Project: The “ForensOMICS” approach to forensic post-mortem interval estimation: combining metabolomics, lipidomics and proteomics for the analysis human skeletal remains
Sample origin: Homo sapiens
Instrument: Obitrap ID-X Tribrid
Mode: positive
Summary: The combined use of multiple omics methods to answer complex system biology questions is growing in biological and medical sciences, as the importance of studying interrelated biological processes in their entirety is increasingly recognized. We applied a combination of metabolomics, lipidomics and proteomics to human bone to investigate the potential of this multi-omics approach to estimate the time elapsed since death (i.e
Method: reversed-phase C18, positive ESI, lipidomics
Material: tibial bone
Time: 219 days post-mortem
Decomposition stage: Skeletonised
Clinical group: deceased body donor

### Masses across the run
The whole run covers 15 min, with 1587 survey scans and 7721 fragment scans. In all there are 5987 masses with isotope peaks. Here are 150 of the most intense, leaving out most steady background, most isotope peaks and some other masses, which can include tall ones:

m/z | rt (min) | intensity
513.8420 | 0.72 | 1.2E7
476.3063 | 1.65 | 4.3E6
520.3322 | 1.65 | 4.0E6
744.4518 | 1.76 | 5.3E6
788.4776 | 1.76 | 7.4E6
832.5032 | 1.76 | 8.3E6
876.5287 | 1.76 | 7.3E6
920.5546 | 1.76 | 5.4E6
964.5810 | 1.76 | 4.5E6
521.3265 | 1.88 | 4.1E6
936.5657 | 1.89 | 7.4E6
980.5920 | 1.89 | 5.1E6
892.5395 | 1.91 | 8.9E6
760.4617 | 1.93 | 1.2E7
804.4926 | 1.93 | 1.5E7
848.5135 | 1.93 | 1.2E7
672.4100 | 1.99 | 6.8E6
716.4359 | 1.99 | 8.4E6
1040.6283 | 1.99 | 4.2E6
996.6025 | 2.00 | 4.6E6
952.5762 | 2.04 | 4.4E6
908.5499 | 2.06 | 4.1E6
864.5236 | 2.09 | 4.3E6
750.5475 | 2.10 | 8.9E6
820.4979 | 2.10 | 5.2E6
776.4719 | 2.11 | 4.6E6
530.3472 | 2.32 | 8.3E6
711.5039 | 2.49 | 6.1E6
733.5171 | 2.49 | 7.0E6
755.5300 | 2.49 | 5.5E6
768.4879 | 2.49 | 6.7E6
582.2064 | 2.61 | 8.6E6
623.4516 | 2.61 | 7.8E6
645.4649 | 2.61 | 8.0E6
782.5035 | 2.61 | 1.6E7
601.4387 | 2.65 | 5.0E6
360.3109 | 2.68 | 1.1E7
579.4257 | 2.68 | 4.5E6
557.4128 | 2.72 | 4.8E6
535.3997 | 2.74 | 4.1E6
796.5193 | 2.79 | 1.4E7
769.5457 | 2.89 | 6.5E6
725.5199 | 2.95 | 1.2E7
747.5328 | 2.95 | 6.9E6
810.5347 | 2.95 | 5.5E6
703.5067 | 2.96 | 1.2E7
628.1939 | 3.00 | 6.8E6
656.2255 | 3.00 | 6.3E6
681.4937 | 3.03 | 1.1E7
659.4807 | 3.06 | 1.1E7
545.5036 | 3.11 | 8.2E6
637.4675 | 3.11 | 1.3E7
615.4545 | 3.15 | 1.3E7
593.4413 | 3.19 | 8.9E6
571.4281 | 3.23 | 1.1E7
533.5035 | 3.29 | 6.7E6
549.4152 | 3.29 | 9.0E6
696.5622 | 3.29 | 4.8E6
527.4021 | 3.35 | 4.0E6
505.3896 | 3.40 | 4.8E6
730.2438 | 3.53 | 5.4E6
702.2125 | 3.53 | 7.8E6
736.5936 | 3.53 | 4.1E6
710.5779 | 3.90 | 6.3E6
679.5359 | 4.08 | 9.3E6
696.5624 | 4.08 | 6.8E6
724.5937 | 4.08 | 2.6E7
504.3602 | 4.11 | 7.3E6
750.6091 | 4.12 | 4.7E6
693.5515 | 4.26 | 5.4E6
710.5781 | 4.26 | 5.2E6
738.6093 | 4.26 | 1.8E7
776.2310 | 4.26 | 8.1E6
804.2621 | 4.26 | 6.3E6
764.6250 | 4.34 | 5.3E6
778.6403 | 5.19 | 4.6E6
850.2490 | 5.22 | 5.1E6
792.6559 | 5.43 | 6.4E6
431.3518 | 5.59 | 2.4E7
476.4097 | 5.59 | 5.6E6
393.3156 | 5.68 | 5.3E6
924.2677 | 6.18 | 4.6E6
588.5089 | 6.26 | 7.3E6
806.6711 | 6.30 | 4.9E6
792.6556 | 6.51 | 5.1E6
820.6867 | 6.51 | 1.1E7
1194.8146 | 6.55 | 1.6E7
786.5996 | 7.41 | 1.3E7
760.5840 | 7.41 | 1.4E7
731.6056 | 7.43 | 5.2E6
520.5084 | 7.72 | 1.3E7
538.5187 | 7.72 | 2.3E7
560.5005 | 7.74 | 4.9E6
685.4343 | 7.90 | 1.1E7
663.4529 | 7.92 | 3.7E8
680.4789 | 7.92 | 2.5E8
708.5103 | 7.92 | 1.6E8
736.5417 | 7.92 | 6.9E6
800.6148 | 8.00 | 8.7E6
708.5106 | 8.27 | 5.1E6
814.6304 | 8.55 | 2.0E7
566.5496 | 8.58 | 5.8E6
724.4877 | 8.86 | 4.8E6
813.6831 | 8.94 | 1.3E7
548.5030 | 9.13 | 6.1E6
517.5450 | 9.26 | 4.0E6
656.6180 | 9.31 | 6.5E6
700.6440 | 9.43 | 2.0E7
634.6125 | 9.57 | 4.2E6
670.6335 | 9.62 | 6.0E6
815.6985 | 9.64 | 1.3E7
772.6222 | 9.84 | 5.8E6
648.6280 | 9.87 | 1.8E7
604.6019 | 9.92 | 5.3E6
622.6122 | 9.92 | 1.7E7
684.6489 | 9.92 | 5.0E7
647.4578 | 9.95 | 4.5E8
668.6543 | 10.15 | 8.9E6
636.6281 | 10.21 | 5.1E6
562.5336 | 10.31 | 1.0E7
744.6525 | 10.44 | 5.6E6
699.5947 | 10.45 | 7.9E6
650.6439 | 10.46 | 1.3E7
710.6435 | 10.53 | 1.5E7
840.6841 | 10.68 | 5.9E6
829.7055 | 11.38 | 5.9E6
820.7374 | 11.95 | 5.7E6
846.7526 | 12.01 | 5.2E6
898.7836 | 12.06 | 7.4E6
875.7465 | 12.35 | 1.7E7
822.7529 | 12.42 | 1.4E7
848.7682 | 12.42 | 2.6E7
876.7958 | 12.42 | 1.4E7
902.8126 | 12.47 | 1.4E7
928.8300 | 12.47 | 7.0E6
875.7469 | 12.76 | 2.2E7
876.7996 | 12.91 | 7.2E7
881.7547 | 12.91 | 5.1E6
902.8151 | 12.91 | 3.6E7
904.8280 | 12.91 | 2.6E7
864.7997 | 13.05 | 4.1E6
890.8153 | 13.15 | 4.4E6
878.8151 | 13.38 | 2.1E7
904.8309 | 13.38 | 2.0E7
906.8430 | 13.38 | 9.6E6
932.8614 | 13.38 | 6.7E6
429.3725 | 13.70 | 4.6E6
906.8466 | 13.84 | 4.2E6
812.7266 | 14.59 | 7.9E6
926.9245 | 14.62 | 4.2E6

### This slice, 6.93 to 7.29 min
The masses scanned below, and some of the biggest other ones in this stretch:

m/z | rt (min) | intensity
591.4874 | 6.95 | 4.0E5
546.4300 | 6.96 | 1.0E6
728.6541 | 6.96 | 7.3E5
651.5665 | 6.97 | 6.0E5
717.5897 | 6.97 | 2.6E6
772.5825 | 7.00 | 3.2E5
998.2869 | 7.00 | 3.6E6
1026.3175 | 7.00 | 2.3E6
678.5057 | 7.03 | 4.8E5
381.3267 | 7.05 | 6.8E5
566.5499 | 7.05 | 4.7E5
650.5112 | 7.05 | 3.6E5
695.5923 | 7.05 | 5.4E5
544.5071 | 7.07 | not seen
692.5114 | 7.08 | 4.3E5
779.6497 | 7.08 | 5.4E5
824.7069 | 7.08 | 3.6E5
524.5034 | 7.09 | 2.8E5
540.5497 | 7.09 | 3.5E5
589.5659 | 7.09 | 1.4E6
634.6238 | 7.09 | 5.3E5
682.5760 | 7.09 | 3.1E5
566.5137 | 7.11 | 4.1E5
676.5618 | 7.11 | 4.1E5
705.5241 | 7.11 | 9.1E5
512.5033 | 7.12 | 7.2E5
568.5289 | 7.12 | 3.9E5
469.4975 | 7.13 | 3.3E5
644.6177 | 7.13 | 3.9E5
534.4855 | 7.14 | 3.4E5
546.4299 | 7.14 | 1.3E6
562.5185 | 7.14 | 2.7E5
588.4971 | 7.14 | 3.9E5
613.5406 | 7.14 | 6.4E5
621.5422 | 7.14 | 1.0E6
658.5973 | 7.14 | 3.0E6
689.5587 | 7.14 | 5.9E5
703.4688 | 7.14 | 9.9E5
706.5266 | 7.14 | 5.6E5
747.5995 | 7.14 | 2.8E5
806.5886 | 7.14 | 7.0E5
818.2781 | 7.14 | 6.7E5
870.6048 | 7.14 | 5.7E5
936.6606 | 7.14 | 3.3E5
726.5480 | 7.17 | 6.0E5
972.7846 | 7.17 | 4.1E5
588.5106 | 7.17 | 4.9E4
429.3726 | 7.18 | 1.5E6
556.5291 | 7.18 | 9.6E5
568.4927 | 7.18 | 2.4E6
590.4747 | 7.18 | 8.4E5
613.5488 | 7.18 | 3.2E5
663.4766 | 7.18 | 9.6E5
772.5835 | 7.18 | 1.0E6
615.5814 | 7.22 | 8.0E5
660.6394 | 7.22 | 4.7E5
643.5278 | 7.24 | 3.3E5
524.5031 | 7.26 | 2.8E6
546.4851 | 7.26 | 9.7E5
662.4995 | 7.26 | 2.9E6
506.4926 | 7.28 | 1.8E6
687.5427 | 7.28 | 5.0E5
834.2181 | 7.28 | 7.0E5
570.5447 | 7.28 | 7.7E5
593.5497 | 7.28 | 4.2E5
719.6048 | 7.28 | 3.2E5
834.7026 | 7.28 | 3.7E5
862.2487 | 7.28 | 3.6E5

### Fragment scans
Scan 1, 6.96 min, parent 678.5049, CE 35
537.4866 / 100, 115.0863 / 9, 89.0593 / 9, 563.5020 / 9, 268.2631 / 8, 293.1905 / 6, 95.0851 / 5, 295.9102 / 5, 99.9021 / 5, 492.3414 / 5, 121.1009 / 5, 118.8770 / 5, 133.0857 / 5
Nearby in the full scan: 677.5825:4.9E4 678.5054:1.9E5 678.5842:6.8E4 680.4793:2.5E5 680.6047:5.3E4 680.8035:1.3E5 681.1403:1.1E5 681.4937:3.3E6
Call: [M+H]+ of PE 31:0, C36H72NO8P (rule-based lipid annotation). Sum composition; the individual chains are not resolved.
Assigned peaks:
m/z 537.4866 C34H65O4+
m/z 492.3414 C25H51NO6P+
m/z 268.2631 C17H34NO+
m/z 121.1009 C9H13+
m/z 95.0851 C7H11+

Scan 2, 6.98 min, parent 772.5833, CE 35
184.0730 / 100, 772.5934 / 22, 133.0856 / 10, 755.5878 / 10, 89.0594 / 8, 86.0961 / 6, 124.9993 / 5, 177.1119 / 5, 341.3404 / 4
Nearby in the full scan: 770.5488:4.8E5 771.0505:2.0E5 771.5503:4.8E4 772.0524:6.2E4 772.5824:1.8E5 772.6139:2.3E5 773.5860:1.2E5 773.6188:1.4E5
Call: Best ion formula, uncertain: C43H83NO8P+.
Assigned peaks:
m/z 341.3404 C22H45O2+
m/z 184.0730 C5H15NO4P+
m/z 124.9993 C2H6O4P+
m/z 86.0961 C5H12N+

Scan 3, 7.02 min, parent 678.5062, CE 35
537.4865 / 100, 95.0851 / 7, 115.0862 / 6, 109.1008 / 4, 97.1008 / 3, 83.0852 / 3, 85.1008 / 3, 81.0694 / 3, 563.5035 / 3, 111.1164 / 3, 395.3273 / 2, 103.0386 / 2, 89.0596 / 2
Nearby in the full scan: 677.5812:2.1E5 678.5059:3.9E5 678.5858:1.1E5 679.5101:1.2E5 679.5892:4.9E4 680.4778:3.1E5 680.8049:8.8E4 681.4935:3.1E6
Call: phosphatidylethanolamine; PE 31:0; C36H72NO8P; [M+H]+. Sum composition; the individual chains are not resolved.
Assigned peaks:
m/z 537.4865 C34H65O4+
m/z 109.1008 C8H13+
m/z 95.0851 C7H11+

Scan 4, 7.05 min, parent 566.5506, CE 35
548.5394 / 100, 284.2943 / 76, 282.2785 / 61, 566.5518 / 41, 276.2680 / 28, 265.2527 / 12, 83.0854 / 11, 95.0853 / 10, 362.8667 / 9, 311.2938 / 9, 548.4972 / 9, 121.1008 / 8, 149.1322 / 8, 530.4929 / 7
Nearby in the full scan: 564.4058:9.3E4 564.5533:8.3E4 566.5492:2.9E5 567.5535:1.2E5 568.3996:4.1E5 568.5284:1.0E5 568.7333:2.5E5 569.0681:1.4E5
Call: C36H72NO3+; most likely C36H71NO3 as [M+H]+. No structure assigned. (p = 0.95).
Assigned peaks:
m/z 566.5518 precursor
m/z 548.5394 C36H70NO2+ (loss of H2O)
m/z 311.2938 C20H39O2+
m/z 284.2943 C18H38NO+
m/z 282.2785 C18H36NO+
m/z 276.2680 C19H34N+
m/z 265.2527 C18H33O+
m/z 149.1322 C11H17+
m/z 121.1008 C9H13+
m/z 95.0853 C7H11+
m/z 83.0854 C6H11+

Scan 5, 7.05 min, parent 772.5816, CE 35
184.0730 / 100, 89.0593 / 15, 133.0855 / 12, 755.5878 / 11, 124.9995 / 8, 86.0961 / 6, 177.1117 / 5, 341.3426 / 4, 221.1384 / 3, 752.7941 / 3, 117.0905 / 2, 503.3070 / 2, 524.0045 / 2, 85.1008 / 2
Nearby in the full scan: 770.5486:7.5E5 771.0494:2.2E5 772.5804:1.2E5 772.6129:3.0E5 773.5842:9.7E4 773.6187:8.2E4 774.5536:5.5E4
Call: Best ion formula, uncertain: C43H83NO8P+.
Assigned peaks:
m/z 184.0730 C5H15NO4P+
m/z 124.9995 C2H6O4P+
m/z 86.0961 C5H12N+

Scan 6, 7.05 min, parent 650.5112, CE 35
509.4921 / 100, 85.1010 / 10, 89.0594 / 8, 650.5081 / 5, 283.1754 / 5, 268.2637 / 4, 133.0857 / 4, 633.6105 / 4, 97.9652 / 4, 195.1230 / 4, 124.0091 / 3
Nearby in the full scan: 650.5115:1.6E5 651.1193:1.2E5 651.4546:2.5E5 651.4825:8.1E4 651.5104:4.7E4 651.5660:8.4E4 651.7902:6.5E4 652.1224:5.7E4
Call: Composition C35H73NO7P+; not identified further. (p = 0.99). Likely class: Glycerophospholipids.
Assigned peaks:
m/z 650.5081 precursor
m/z 509.4921 C33H65O3+
m/z 268.2637 C17H34NO+
m/z 85.1010 C6H13+

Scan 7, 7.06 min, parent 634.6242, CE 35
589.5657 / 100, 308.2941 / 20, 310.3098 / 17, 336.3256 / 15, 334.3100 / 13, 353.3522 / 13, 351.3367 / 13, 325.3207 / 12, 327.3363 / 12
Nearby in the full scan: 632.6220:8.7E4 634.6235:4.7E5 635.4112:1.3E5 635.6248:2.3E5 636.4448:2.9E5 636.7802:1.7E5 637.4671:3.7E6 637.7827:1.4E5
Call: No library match. Tentative formulas, best first: C40H80N3O2+, score 0.09. Precursor loses C2H7N to 589.5657.

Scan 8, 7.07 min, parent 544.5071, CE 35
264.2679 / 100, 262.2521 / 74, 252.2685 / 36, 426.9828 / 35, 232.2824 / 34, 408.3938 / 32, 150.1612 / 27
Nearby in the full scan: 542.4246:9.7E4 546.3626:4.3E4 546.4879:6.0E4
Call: Best ion formula, uncertain: C36H66NO2+. (p = 0.65).
Assigned peaks:
m/z 264.2679 C18H34N+
m/z 262.2521 C18H32N+
m/z 252.2685 C17H34N+

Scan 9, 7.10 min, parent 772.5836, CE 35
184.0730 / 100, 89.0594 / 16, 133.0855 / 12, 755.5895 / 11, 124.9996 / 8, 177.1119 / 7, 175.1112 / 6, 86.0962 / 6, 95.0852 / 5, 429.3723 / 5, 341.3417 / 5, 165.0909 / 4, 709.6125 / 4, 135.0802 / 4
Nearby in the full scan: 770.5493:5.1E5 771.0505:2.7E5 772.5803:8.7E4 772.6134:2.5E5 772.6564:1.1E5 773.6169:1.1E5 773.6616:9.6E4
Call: Best ion formula, uncertain: C43H83NO8P+.
Assigned peaks:
m/z 429.3723 C29H49O2+
m/z 341.3417 C22H45O2+
m/z 184.0730 C5H15NO4P+
m/z 175.1112 C12H15O+
m/z 165.0909 C10H13O2+
m/z 124.9996 C2H6O4P+
m/z 95.0852 C7H11+
m/z 86.0962 C5H12N+

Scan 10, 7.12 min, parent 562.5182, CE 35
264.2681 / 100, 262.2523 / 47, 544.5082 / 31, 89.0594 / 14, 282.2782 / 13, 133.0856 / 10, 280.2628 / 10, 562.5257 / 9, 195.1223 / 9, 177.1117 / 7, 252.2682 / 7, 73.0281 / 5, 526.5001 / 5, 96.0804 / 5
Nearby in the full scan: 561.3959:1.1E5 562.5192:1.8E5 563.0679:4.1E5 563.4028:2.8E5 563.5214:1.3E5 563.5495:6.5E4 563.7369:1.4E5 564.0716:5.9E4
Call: C36H68NO3+; most likely C36H67NO3 as [M+H]+. No structure assigned. (p = 0.91).
Assigned peaks:
m/z 544.5082 C36H66NO2+ (loss of H2O)
m/z 282.2782 C18H36NO+
m/z 280.2628 C18H34NO+
m/z 264.2681 C18H34N+
m/z 262.2523 C18H32N+
m/z 252.2682 C17H34N+
m/z 96.0804 C6H10N+
m/z 73.0281 C3H5O2+

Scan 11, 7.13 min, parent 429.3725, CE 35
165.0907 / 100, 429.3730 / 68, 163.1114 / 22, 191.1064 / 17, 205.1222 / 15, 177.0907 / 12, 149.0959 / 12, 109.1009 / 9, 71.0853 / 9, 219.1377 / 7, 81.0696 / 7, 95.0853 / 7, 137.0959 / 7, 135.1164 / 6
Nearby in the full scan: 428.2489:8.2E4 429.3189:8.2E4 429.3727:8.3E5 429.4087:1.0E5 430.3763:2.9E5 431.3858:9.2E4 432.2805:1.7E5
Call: Composition C29H49O2+; not identified further. (p = 0.99). Likely class: Prenol lipids.
Assigned peaks:
m/z 429.3730 precursor
m/z 219.1377 C14H19O2+
m/z 205.1222 C13H17O2+
m/z 191.1064 C12H15O2+
m/z 177.0907 C11H13O2+
m/z 165.0907 C10H13O2+
m/z 163.1114 C11H15O+
m/z 149.0959 C10H13O+
m/z 137.0959 C9H13O+
m/z 135.1164 C10H15+
m/z 109.1009 C8H13+
m/z 95.0853 C7H11+
m/z 81.0696 C6H9+
m/z 71.0853 C5H11+

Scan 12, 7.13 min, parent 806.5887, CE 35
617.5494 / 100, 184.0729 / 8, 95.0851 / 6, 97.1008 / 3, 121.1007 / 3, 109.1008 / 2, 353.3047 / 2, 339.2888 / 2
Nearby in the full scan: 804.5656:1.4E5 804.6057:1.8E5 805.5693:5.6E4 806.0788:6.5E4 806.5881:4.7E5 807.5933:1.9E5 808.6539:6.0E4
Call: Fragments are those of a phosphatidylglycerol (or its isomer BMP). Mass fits PG 37:2, C43H81O10P, as [M+NH4]+.
Assigned peaks:
m/z 617.5494 C40H73O4+
m/z 95.0851 C7H11+

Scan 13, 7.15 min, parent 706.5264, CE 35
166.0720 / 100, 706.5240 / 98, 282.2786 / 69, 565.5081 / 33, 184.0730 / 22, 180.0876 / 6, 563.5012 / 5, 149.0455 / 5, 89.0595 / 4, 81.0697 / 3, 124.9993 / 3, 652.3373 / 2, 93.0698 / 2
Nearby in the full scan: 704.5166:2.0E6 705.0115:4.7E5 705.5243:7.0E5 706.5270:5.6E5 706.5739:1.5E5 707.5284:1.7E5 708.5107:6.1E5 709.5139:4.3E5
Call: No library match. No formula scored well. Precursor loses C2H8NO4P to 565.5081. Low-mass fragments fit 166.0720 C6H8N5O+.

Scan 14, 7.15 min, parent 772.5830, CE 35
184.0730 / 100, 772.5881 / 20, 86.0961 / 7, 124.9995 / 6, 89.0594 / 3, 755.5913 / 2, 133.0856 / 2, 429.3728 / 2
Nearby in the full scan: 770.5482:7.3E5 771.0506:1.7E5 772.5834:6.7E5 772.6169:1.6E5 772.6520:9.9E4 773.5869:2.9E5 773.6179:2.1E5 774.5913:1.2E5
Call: Composition C43H83NO8P+; not identified further. (p = 1.00). Likely class: Glycerophospholipids.
Assigned peaks:
m/z 772.5881 precursor
m/z 184.0730 C5H15NO4P+
m/z 124.9995 C2H6O4P+
m/z 86.0961 C5H12N+

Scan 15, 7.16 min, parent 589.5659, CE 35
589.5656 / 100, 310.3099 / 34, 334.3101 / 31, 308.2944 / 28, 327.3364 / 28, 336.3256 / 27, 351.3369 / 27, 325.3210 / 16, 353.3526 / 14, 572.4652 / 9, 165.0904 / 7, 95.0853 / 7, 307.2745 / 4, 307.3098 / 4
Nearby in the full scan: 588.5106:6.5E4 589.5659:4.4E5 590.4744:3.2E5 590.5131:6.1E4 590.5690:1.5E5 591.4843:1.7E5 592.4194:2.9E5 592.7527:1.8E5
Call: C38H73N2O2+; most likely C38H72N2O2 as [M+H]+. No structure assigned. (p = 0.93). Likely class: Fatty Acyls.
Assigned peaks:
m/z 589.5656 precursor
m/z 353.3526 C22H45N2O+
m/z 351.3369 C22H43N2O+
m/z 336.3256 C22H42NO+
m/z 334.3101 C22H40NO+
m/z 327.3364 C20H43N2O+
m/z 325.3210 C20H41N2O+
m/z 310.3099 C20H40NO+
m/z 308.2944 C20H38NO+
m/z 307.3098 C20H39N2+
m/z 307.2745 C19H35N2O+
m/z 165.0904 C10H13O2+
m/z 95.0853 C7H11+
Candidates for C38H72N2O2 [M+H]+, with the chance of each:
CCCCCC=CCC=CCCCCCCCC(=O)NCCCCNC(=O)CCCCCCCCCCCCCCC (in silico) (19%)
none of these (81%)

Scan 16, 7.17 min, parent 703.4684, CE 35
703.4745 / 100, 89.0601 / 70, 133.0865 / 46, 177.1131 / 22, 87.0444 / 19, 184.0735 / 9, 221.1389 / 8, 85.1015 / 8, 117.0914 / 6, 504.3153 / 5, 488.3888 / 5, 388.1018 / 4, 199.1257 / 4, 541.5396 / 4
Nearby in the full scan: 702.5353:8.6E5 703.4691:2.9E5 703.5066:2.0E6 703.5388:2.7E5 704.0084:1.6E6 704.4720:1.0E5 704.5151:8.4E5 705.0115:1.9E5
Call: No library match. No formula scored well. Low-mass fragments fit 89.0601 C4H9O2+, 87.0444 C4H7O2+, 85.1015 C6H13+. The spectrum may be mixed.

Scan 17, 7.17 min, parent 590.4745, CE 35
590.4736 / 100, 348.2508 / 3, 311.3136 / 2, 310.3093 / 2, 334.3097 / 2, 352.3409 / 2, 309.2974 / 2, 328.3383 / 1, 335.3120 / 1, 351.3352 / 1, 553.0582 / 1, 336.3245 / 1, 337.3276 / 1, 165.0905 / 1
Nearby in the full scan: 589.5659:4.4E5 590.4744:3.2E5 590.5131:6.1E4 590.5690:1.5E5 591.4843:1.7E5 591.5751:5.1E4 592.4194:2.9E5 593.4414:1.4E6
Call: Composition C34H65NNaO5+; not identified further. Another ion of the same compound would help confirm this.

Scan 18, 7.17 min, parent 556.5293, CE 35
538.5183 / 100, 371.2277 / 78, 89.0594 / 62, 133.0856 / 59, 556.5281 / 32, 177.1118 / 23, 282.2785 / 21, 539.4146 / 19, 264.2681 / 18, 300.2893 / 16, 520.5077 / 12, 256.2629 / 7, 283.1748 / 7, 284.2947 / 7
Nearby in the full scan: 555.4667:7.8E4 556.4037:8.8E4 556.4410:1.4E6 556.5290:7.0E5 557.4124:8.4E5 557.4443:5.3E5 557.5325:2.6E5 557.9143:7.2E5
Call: C34H70NO4+; most likely C34H69NO4 as [M+H]+. No structure assigned. (p = 0.92).
Assigned peaks:
m/z 556.5281 precursor
m/z 538.5183 C34H68NO3+ (loss of H2O)
m/z 520.5077 C34H66NO2+ (loss of 2 H2O)
m/z 300.2893 C18H38NO2+
m/z 284.2947 C18H38NO+
m/z 282.2785 C18H36NO+
m/z 264.2681 C18H34N+
m/z 256.2629 C16H34NO+

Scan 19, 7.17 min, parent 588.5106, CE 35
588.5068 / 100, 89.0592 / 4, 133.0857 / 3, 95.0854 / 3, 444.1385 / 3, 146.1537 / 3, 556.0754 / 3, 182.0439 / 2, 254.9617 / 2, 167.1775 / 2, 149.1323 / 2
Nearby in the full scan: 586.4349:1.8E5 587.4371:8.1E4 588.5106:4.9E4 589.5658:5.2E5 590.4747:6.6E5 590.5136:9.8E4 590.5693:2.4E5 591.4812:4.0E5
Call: Best ion formula, uncertain: C36H66N3O3+. A better scan would help confirm this. (p = 0.86).
Assigned peaks:
m/z 588.5068 precursor
m/z 149.1323 C11H17+
m/z 146.1537 C8H20NO+
m/z 95.0854 C7H11+

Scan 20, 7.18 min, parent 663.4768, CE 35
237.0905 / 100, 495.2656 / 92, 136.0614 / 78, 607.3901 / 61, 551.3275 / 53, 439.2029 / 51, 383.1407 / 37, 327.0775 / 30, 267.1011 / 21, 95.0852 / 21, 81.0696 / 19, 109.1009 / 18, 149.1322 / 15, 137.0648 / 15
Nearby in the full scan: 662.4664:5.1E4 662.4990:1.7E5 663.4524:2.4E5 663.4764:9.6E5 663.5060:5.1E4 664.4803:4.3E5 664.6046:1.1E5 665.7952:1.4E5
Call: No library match. No formula scored well. Low-mass fragments fit 149.1322 C11H17+, 136.0614 C5H6N5+, 109.1009 C8H13+, 95.0852 C7H11+, 81.0696 C6H9+.

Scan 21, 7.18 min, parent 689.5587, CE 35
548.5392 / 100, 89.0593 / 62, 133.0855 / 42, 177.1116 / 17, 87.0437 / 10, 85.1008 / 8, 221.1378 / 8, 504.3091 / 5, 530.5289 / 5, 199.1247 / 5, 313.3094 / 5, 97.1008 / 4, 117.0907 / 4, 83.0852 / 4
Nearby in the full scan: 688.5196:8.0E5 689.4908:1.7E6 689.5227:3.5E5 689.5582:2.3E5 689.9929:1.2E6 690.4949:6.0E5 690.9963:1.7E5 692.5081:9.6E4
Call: C38H78N2O6P+; most likely C38H77N2O6P as [M+H]+. No structure assigned. (p = 0.94). Likely class: Organic phosphoric acids and derivatives.
Assigned peaks:
m/z 548.5392 C36H70NO2+
m/z 530.5289 C36H68NO+
m/z 313.3094 C20H41O2+
m/z 117.0907 C6H13O2+
m/z 97.1008 C7H13+
m/z 87.0437 C4H7O2+
m/z 85.1008 C6H13+

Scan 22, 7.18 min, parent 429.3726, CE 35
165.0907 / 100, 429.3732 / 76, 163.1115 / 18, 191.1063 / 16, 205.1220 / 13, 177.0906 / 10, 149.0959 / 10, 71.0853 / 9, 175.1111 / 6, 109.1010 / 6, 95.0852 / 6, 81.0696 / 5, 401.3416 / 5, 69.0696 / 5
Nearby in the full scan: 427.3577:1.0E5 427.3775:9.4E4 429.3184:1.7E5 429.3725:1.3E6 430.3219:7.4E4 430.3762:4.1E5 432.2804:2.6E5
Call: Composition C29H49O2+; not identified further. (p = 0.99). Likely class: Prenol lipids.
Assigned peaks:
m/z 429.3732 precursor
m/z 401.3416 C27H45O2+ (loss of C2H4)
m/z 205.1220 C13H17O2+
m/z 191.1063 C12H15O2+
m/z 177.0906 C11H13O2+
m/z 175.1111 C12H15O+
m/z 165.0907 C10H13O2+
m/z 163.1115 C11H15O+
m/z 149.0959 C10H13O+
m/z 109.1010 C8H13+
m/z 95.0852 C7H11+
m/z 81.0696 C6H9+
m/z 71.0853 C5H11+
m/z 69.0696 C5H9+

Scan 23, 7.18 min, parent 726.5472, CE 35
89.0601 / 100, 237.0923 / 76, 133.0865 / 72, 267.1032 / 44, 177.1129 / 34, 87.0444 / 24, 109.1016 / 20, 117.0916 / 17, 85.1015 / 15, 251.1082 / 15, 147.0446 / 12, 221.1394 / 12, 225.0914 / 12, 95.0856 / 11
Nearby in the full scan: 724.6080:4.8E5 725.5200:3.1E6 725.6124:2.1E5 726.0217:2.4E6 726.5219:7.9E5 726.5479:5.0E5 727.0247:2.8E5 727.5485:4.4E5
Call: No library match. No formula scored well. Low-mass fragments fit 95.0856 C7H11+, 89.0601 C4H9O2+, 87.0444 C4H7O2+, 85.1015 C6H13+. The spectrum may be mixed.

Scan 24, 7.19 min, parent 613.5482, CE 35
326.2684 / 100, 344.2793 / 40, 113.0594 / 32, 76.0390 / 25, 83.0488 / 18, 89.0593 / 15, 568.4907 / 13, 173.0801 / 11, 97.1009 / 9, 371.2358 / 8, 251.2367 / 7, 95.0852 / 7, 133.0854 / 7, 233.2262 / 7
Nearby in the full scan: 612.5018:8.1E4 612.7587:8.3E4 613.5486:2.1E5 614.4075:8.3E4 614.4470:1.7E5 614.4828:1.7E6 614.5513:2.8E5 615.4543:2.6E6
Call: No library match. No formula scored well. Precursor loses C2H7N to 568.4907. Low-mass fragments fit 113.0594 C6H9O2+, 97.1009 C7H13+, 95.0852 C7H11+, 89.0593 C4H9O2+, 83.0488 C5H7O+, 76.0390 C2H6NO2+.

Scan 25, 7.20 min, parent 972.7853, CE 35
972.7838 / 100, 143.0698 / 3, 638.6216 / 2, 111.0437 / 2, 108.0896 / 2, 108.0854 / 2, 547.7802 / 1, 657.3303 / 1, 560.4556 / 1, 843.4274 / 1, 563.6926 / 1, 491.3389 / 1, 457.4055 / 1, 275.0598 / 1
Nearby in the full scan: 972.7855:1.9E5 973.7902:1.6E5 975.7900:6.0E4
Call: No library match. No formula scored well. Low-mass fragments fit 143.0698 C7H11O3+, 111.0437 C6H7O2+.

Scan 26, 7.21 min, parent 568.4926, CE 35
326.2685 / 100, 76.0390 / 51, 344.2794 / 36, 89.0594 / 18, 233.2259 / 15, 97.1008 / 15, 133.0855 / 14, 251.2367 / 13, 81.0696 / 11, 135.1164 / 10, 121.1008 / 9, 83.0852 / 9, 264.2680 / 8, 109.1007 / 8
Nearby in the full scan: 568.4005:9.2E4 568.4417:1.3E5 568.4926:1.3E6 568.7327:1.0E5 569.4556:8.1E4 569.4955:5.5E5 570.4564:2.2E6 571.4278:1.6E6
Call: C34H66NO5+; most likely C34H65NO5 as [M+H]+. No structure assigned. (p = 1.00). Likely class: Carboxylic acids and derivatives.
Assigned peaks:
m/z 344.2794 C19H38NO4+
m/z 326.2685 C19H36NO3+
m/z 264.2680 C18H34N+
m/z 251.2367 C17H31O+
m/z 233.2259 C17H29+
m/z 135.1164 C10H15+
m/z 121.1008 C9H13+
m/z 109.1007 C8H13+
m/z 97.1008 C7H13+
m/z 83.0852 C6H11+
m/z 81.0696 C6H9+
m/z 76.0390 C2H6NO2+
Candidates for C34H65NO5 [M+H]+, with the chance of each:
CC(C)CCCCCCCCCCCC(=O)OC(CCCCCCCCCCCC(C)C)CC(=O)NCC(=O)O (48%)
none of these (52%)

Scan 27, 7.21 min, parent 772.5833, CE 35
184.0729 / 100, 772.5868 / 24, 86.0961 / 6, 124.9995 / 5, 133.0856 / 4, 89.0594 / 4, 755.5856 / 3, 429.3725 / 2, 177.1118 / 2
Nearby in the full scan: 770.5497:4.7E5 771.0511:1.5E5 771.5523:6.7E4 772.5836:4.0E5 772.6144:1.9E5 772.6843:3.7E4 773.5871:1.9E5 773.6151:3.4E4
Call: Composition C43H83NO8P+; not identified further. (p = 1.00). Likely class: Glycerophospholipids.
Assigned peaks:
m/z 772.5868 precursor
m/z 184.0729 C5H15NO4P+
m/z 124.9995 C2H6O4P+
m/z 86.0961 C5H12N+

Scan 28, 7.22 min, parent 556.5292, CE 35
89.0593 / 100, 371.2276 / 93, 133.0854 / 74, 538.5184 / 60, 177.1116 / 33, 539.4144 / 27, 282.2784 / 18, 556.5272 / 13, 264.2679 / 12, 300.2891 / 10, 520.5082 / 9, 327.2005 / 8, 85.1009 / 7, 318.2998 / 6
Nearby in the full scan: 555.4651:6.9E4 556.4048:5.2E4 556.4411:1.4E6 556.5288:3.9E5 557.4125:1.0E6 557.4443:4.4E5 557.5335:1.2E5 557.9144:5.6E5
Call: C34H70NO4+; most likely C34H69NO4 as [M+H]+. No structure assigned. (p = 0.93).
Assigned peaks:
m/z 556.5272 precursor
m/z 538.5184 C34H68NO3+ (loss of H2O)
m/z 520.5082 C34H66NO2+ (loss of 2 H2O)
m/z 318.2998 C18H40NO3+
m/z 300.2891 C18H38NO2+
m/z 282.2784 C18H36NO+
m/z 264.2679 C18H34N+
m/z 85.1009 C6H13+

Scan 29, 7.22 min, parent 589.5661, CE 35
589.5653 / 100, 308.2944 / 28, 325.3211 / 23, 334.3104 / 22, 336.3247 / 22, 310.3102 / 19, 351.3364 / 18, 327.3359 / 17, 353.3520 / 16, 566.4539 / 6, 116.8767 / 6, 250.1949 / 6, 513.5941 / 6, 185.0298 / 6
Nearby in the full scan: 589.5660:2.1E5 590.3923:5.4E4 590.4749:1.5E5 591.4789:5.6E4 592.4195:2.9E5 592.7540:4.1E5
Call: Composition C38H73N2O2+; not identified further. (p = 0.95). Likely class: Fatty Acyls.
Assigned peaks:
m/z 589.5653 precursor
m/z 353.3520 C22H45N2O+
m/z 351.3364 C22H43N2O+
m/z 336.3247 C22H42NO+
m/z 334.3104 C22H40NO+
m/z 327.3359 C20H43N2O+
m/z 325.3211 C20H41N2O+
m/z 310.3102 C20H40NO+
m/z 308.2944 C20H38NO+

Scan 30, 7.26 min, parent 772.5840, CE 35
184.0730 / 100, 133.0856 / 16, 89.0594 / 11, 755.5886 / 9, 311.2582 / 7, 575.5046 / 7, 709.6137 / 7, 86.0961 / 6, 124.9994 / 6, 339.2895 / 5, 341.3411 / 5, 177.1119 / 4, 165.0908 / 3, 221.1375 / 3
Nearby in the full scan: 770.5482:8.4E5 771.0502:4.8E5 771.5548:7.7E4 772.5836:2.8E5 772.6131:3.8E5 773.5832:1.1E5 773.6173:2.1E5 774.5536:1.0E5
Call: Best ion formula, uncertain: C43H83NO8P+.
Assigned peaks:
m/z 341.3411 C22H45O2+
m/z 339.2895 C21H39O3+
m/z 311.2582 C19H35O3+
m/z 184.0730 C5H15NO4P+
m/z 124.9994 C2H6O4P+
m/z 86.0961 C5H12N+

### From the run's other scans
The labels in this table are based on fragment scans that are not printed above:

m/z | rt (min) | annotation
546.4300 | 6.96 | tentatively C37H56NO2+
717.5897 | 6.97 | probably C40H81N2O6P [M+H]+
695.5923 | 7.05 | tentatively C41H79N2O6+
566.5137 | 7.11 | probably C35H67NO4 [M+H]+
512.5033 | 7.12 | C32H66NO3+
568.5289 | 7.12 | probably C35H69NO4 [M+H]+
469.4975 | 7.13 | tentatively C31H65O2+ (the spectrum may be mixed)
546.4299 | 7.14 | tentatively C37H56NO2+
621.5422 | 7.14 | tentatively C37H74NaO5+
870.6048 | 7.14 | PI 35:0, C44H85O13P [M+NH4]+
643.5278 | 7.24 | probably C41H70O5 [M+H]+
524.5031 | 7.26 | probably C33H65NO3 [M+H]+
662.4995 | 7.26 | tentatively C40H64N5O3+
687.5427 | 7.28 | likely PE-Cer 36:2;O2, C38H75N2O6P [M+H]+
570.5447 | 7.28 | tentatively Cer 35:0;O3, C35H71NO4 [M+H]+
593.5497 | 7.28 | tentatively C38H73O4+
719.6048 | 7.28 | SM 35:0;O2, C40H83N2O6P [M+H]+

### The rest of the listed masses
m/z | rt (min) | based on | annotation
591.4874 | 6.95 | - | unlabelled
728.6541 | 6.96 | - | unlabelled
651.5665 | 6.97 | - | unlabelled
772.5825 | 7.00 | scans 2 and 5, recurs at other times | tentatively C43H83NO8P+ (perhaps background, or a peak's tail)
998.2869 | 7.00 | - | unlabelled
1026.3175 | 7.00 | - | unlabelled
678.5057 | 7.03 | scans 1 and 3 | PE 31:0, C36H72NO8P [M+H]+
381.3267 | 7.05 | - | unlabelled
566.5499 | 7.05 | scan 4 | probably C36H71NO3 [M+H]+
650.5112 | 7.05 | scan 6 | C35H73NO7P+
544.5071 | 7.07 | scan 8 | tentatively C36H66NO2+ (not in the survey scan, so doubtful)
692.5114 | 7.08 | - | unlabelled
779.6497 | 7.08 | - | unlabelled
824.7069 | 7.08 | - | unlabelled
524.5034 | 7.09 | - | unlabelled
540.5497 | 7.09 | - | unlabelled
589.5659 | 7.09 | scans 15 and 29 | probably C38H72N2O2 [M+H]+
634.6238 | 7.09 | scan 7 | unlabelled
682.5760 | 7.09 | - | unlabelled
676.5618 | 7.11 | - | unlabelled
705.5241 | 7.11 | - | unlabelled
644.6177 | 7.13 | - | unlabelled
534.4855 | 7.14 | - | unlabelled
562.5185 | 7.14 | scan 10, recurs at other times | probably C36H67NO3 [M+H]+ (perhaps background, or a peak's tail)
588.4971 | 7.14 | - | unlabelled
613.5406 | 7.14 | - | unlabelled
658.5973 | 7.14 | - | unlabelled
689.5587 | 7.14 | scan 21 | probably C38H77N2O6P [M+H]+
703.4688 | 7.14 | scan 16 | unlabelled
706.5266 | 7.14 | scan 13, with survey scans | probably an isotope peak of 705.5241
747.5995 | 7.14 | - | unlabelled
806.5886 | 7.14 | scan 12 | PG 37:2 or its isomer BMP, C43H81O10P [M+NH4]+
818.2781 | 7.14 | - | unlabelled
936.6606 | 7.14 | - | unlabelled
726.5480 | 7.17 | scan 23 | unlabelled
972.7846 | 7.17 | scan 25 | unlabelled
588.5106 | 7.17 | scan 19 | tentatively C36H66N3O3+
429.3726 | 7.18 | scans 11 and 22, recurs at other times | C29H49O2+ (perhaps background, or a peak's tail)
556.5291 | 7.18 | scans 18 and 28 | probably C34H69NO4 [M+H]+
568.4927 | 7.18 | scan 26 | probably C34H65NO5 [M+H]+
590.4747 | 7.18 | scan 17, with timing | probably [M+Na]+ of the molecule that gives 568.4927 (C34H65NO5)
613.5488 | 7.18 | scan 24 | unlabelled
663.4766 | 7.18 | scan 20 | unlabelled
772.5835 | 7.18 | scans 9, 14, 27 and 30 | tentatively C43H83NO8P+
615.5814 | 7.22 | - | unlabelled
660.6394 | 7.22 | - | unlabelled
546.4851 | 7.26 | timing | probably [M+Na]+ of the molecule that gives 524.5031 (C33H65NO3)
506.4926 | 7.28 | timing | probably [M+H-H2O]+ of the molecule that gives 524.5031 (C33H65NO3)
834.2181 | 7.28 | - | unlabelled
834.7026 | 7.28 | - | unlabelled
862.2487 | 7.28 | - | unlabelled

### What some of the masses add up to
- At 7.18 min, 2 masses probably come from one molecule, C34H65NO5: 568.4927 [M+H]+ and 590.4747 [M+Na]+.
- At 7.26 min, 3 masses probably come from one molecule, C33H65NO3: 524.5031 [M+H]+, 546.4851 [M+Na]+ and 506.4926 [M+H-H2O]+.